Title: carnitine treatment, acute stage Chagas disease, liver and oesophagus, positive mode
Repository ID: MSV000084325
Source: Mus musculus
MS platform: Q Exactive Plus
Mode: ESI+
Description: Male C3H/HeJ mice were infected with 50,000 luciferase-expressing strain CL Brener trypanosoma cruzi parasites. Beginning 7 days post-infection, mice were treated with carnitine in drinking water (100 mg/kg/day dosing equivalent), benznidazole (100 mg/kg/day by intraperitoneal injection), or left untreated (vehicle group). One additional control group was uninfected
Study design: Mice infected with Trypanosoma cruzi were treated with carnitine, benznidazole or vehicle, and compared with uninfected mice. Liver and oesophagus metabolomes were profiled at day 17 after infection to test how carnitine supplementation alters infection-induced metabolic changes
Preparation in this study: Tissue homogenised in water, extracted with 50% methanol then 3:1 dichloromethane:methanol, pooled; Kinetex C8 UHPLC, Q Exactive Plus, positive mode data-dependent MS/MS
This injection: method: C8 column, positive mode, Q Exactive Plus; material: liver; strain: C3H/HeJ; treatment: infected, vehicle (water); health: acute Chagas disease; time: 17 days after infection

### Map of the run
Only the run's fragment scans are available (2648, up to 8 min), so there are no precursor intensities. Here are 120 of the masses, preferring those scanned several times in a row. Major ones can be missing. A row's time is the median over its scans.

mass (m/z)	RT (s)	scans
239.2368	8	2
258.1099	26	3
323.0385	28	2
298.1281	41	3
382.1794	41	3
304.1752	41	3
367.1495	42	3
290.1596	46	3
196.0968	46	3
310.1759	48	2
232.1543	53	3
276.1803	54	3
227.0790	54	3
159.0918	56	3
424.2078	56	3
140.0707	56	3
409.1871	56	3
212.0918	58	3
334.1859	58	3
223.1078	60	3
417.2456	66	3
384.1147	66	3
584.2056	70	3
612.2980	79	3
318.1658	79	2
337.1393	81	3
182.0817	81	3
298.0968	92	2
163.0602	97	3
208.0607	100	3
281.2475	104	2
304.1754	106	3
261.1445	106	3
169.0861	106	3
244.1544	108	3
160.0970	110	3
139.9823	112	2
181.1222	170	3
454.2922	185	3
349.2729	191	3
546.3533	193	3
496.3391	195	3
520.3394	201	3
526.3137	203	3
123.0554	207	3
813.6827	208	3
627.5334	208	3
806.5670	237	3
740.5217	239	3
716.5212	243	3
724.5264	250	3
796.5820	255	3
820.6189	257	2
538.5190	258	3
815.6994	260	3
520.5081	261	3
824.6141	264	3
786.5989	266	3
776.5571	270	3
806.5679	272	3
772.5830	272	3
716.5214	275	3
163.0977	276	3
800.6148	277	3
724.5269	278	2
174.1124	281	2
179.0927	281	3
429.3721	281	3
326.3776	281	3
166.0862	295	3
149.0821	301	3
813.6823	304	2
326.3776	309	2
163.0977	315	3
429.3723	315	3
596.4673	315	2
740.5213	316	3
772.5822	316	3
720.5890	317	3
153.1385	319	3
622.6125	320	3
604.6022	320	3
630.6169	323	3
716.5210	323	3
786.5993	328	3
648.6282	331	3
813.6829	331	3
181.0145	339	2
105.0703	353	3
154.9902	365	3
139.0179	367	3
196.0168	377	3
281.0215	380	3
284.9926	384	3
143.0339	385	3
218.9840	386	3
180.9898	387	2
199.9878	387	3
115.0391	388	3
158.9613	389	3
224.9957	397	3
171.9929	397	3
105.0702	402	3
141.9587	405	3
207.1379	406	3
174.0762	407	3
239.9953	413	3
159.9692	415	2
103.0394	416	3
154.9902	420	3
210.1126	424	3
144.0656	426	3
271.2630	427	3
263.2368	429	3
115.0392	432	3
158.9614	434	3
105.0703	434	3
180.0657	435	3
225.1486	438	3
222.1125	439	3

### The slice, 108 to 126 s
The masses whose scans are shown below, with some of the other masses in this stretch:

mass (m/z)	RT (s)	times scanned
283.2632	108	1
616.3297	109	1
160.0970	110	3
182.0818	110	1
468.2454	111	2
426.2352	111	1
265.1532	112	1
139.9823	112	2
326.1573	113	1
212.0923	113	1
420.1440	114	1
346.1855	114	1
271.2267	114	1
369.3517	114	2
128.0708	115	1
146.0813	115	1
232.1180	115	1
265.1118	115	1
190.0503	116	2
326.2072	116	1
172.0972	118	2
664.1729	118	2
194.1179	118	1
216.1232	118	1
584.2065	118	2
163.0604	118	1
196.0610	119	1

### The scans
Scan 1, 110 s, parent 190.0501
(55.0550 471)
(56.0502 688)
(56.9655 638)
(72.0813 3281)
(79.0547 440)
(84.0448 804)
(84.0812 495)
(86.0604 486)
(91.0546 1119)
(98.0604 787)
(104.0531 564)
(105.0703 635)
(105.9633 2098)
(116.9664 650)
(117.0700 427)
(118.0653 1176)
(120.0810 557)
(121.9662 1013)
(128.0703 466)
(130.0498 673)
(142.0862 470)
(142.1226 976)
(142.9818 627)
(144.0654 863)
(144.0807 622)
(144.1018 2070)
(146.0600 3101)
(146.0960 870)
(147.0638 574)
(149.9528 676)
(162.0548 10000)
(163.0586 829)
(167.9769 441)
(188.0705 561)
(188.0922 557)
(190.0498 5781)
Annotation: Precursor loses CO to 162.0548, CO2 to 146.0600. Likely formula C10H7NO3 ([M+H]+, ion C10H8NO3+). Estimated probability 0.88.
Possible structures for C10H7NO3 [M+H]+ (probability): 37% Kynurenic acid, O=C(O)c1cc(=O)c2ccccc2[nH]1; 8% 8-hydroxy-2-quinolinecarboxylic acid, O=C(O)c1ccc2cccc(O)c2n1; 55% none of these

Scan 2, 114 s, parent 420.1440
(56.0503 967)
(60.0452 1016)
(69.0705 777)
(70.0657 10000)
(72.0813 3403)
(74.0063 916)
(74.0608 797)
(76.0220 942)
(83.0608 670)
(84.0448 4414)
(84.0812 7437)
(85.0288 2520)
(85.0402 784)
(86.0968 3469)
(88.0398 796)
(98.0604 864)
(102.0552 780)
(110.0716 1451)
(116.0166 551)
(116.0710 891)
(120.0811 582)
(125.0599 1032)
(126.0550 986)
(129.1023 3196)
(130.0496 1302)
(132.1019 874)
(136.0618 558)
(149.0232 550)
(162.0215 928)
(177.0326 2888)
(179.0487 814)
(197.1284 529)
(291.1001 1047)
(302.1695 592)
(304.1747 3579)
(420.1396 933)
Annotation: By mass alone: 86.0968 C5H12N+, 84.0812 C5H10N+, 84.0448 C4H6NO+, 72.0813 C4H10N+, 70.0657 C4H8N+.

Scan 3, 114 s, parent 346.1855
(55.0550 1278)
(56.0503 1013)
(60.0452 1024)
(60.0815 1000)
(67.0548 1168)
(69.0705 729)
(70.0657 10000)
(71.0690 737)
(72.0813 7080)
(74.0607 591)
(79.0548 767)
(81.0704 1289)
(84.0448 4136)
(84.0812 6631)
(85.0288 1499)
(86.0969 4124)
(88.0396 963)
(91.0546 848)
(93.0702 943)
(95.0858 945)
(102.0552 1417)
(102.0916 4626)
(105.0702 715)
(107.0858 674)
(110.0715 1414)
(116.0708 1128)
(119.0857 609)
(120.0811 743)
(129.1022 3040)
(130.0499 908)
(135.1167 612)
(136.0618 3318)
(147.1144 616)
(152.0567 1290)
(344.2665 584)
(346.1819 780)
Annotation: By mass alone: 102.0916 C5H12NO+, 84.0812 C5H10N+, 84.0448 C4H6NO+, 72.0813 C4H10N+, 70.0657 C4H8N+.

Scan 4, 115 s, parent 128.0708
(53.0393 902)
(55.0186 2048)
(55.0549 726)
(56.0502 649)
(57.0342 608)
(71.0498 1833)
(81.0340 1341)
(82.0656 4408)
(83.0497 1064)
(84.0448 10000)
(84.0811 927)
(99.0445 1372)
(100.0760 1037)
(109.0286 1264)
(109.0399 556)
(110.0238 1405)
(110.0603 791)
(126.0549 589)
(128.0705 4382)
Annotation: Ion formula C6H10NO2+; adduct and structure open. Estimated probability 1.00.

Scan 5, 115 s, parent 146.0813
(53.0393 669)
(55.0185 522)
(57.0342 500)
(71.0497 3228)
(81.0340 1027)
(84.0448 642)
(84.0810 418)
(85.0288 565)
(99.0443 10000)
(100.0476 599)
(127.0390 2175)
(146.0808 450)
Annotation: Ion formula C6H12NO3+; adduct and structure open. Estimated probability 0.94.

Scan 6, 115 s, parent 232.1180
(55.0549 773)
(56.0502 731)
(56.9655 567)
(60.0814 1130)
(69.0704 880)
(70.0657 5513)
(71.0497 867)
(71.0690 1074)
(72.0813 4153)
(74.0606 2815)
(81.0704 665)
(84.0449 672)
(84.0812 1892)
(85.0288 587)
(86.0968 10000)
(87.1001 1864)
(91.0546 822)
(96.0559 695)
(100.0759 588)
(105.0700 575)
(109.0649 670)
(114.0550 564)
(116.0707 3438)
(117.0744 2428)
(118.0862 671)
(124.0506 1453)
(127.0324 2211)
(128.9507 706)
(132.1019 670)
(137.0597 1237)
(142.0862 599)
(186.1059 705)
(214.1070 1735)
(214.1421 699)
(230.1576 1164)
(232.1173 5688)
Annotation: Tentative composition C10H18NO5+. Another ion of the same compound would help confirm this. Estimated probability 0.88.

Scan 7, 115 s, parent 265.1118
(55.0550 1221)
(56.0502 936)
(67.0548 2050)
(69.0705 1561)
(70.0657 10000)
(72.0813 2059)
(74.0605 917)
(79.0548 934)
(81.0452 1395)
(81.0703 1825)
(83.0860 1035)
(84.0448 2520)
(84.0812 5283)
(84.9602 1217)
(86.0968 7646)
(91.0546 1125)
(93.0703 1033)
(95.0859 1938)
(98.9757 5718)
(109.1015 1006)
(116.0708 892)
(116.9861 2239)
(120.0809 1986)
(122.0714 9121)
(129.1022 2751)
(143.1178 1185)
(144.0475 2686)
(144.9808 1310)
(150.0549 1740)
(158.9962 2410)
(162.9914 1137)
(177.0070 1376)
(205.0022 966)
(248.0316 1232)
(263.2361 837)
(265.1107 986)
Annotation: Tentative composition C12H17N4OS+. The call may need more than this one scan. Estimated probability 0.54.

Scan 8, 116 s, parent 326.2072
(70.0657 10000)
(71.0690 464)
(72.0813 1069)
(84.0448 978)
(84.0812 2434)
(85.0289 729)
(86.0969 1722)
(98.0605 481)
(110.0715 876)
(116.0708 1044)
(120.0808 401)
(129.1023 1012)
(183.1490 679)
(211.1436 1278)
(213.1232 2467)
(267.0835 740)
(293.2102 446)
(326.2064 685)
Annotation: Likely formula C16H27N3O4 ([M+H]+, ion C16H28N3O4+). Estimated probability 0.98.
Possible structures for C16H27N3O4 [M+H]+ (probability): 21% Ile-Pro-Pro, CCC(C)C(N)C(=O)N1CCCC1C(=O)N1CCCC1C(=O)O; 20% Leu-Pro-Pro, CC(C)CC(N)C(=O)N1CCCC1C(=O)N1CCCC1C(=O)O; 59% none of these

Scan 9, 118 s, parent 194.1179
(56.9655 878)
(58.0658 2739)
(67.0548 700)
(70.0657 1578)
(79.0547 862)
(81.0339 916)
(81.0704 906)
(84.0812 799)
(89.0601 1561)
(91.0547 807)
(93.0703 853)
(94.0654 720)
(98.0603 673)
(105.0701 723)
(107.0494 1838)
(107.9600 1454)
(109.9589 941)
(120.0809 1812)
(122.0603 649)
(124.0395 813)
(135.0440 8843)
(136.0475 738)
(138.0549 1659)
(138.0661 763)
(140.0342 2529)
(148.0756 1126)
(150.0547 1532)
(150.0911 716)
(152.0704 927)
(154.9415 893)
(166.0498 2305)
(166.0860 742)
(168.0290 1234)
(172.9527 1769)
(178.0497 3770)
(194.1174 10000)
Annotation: Precursor loses C3H6 to 152.0704, C2H6O to 148.0756, C4H8 to 138.0549, C3H9N to 135.0440. Likely formula C11H15NO2 ([M+H]+, ion C11H16NO2+). Estimated probability 0.75.

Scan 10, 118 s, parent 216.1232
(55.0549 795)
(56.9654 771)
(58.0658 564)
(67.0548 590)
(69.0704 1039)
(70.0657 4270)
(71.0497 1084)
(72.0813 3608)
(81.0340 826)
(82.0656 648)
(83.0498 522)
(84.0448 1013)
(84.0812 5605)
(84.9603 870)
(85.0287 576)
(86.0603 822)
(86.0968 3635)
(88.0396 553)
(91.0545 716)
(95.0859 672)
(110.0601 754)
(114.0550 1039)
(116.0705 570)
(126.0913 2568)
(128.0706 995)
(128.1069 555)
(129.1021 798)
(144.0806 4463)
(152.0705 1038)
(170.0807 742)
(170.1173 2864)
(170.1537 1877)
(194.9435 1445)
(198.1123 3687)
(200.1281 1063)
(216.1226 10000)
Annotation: Likely formula C10H17NO4 ([M+H]+, ion C10H18NO4+). Estimated probability 0.82.
Possible structures for C10H17NO4 [M+H]+ (probability): 5% 1-(2-hydroxy-3-methylbutanoyl)pyrrolidine-2-carboxylic acid, CC(C)C(O)C(=O)N1CCCC1C(=O)O; 5% 3-methyl-2-(4-oxopentanoylamino)butanoic acid, CC(=O)CCC(=O)NC(C(=O)O)C(C)C; 90% none of these

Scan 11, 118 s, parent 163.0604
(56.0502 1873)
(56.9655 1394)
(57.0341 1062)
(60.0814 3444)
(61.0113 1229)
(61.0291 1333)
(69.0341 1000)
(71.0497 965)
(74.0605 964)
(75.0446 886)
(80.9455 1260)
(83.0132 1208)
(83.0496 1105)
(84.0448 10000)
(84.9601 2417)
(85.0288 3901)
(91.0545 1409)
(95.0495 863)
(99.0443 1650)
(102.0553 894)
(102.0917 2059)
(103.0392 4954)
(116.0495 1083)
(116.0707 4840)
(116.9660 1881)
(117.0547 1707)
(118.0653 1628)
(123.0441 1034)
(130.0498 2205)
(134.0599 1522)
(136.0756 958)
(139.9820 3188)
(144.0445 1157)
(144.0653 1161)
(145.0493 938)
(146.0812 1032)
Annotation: Precursor loses CH2O2 to 117.0547, C2H4O2 to 103.0392, CH2O2 + H2O to 99.0443. Tentative composition C6H11O5+.

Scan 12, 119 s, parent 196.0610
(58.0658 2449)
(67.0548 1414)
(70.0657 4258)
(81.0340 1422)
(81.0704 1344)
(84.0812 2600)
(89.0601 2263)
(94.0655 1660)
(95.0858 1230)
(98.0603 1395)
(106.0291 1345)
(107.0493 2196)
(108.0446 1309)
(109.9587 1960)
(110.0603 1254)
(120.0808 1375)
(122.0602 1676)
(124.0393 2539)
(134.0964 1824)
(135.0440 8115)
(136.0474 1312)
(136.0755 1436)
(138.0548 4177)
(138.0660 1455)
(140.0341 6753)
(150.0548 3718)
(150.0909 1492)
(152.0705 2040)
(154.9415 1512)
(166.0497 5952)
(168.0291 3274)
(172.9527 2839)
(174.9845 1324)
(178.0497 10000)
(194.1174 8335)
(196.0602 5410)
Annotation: Precursor loses C2H2O3 to 122.0602, C3H2O3 to 110.0603. By mass alone: 140.0341 C6H6NO3+, 122.0602 C7H8NO+, 107.0493 C7H7O+, 70.0657 C4H8N+, 58.0658 C3H8N+.

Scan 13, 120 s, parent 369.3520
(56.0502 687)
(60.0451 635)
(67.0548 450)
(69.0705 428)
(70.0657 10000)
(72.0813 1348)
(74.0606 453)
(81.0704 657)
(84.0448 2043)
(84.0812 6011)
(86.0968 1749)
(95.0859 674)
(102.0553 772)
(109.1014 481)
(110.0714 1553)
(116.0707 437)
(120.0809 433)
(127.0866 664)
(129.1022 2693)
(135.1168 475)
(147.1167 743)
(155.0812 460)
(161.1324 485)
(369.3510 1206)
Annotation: By mass alone: 110.0714 C5H8N3+, 86.0968 C5H12N+, 84.0812 C5H10N+, 84.0448 C4H6NO+, 70.0657 C4H8N+.

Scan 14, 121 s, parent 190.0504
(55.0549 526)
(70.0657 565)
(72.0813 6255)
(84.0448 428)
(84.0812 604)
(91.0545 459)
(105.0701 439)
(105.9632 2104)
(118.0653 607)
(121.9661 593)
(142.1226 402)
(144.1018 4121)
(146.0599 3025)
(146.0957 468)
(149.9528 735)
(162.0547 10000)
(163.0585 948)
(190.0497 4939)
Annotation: Likely formula C10H7NO3 ([M+H]+, ion C10H8NO3+). Estimated probability 0.91.
Possible structures for C10H7NO3 [M+H]+ (probability): 39% Kynurenic acid, O=C(O)c1cc(=O)c2ccccc2[nH]1; 8% 8-hydroxy-2-quinolinecarboxylic acid, O=C(O)c1ccc2cccc(O)c2n1; 53% none of these

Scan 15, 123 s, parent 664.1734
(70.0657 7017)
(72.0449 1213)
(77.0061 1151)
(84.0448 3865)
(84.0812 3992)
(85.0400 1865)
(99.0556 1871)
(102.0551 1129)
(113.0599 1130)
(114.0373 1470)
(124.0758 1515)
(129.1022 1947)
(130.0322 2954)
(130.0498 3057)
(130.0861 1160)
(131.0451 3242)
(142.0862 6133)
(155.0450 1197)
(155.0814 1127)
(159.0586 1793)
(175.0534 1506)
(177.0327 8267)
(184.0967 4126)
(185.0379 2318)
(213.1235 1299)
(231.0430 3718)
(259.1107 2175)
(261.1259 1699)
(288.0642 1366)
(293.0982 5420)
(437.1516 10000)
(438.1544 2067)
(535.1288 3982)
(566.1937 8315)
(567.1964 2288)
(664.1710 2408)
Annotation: By mass alone: 130.0498 C5H8NO3+, 99.0556 C4H7N2O+, 84.0812 C5H10N+, 84.0448 C4H6NO+, 70.0657 C4H8N+. Tentative formulas, best first: C36H30N3O8S+, score 0.08.

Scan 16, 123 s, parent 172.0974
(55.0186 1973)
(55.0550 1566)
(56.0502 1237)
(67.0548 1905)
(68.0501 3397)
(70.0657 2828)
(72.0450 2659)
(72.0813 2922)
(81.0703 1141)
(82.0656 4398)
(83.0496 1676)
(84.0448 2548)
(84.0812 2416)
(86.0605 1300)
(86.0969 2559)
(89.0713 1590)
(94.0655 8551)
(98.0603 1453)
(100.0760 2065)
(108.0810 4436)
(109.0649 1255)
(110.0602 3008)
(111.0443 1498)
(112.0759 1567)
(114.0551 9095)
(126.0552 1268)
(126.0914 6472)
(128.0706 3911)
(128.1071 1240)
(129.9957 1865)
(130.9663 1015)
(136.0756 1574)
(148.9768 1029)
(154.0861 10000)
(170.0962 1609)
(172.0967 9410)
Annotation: Precursor loses CH2O2 to 126.0914, C2H4O2 to 112.0759, CH2O2 + H2O to 108.0810, C3H2O3 to 86.0969. Ion formula C8H14NO3+; adduct and structure open. This scan alone may not settle the call. Estimated probability 0.92.

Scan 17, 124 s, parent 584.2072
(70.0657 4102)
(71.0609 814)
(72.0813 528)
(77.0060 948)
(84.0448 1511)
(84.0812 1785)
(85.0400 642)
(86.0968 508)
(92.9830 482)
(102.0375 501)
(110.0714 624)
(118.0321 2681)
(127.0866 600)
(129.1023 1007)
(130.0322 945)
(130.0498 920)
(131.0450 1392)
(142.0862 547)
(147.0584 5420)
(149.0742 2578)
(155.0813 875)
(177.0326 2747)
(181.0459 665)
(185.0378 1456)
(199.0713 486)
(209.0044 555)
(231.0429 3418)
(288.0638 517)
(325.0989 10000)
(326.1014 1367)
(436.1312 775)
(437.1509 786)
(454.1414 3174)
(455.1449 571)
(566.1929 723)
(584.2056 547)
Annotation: Assigned product ions: 325.0989 C9H17N4O9+, 147.0584 C5H11N2OS+, 118.0321 C4H8NOS+, 70.0657 C4H8N+. Likely formula C21H37N5O10S2 ([M+H]+, ion C21H38N5O10S2+). Estimated probability 0.95.
Possible structures for C21H37N5O10S2 [M+H]+ (probability): 23% CC(C)(CO)C(O)C(=O)NCCC(=O)NCCSSCC(NC(=O)CCC(N)C(=O)O)C(=O)NCC(=O)O (in silico); 77% none of these

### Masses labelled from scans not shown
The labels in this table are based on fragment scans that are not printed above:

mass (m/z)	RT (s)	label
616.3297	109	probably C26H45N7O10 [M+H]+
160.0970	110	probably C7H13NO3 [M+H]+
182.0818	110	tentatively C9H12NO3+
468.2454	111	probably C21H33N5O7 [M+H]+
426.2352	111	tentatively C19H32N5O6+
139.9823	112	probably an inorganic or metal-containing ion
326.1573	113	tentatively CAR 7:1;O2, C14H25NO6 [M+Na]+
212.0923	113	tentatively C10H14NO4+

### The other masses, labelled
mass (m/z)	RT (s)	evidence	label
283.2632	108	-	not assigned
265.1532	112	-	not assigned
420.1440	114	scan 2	not assigned
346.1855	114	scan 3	not assigned
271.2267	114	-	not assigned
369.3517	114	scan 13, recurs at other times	not assigned (perhaps background, or a peak's tail)
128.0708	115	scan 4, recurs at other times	C6H10NO2+ (perhaps background, or a peak's tail)
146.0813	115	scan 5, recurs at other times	C6H12NO3+ (perhaps background, or a peak's tail)
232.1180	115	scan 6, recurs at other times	tentatively C10H18NO5+ (perhaps background, or a peak's tail)
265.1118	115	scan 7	tentatively C12H17N4OS+
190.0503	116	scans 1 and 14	probably C10H7NO3 [M+H]+
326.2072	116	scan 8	probably C16H27N3O4 [M+H]+
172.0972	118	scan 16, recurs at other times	probably C8H14NO3+ (perhaps background, or a peak's tail)
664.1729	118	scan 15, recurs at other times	not assigned (perhaps background, or a peak's tail)
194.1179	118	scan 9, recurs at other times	probably C11H15NO2 [M+H]+ (perhaps background, or a peak's tail)
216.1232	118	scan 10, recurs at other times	probably C10H17NO4 [M+H]+ (perhaps background, or a peak's tail)
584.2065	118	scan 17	probably C21H37N5O10S2 [M+H]+
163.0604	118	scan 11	tentatively C6H11O5+
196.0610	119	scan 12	not assigned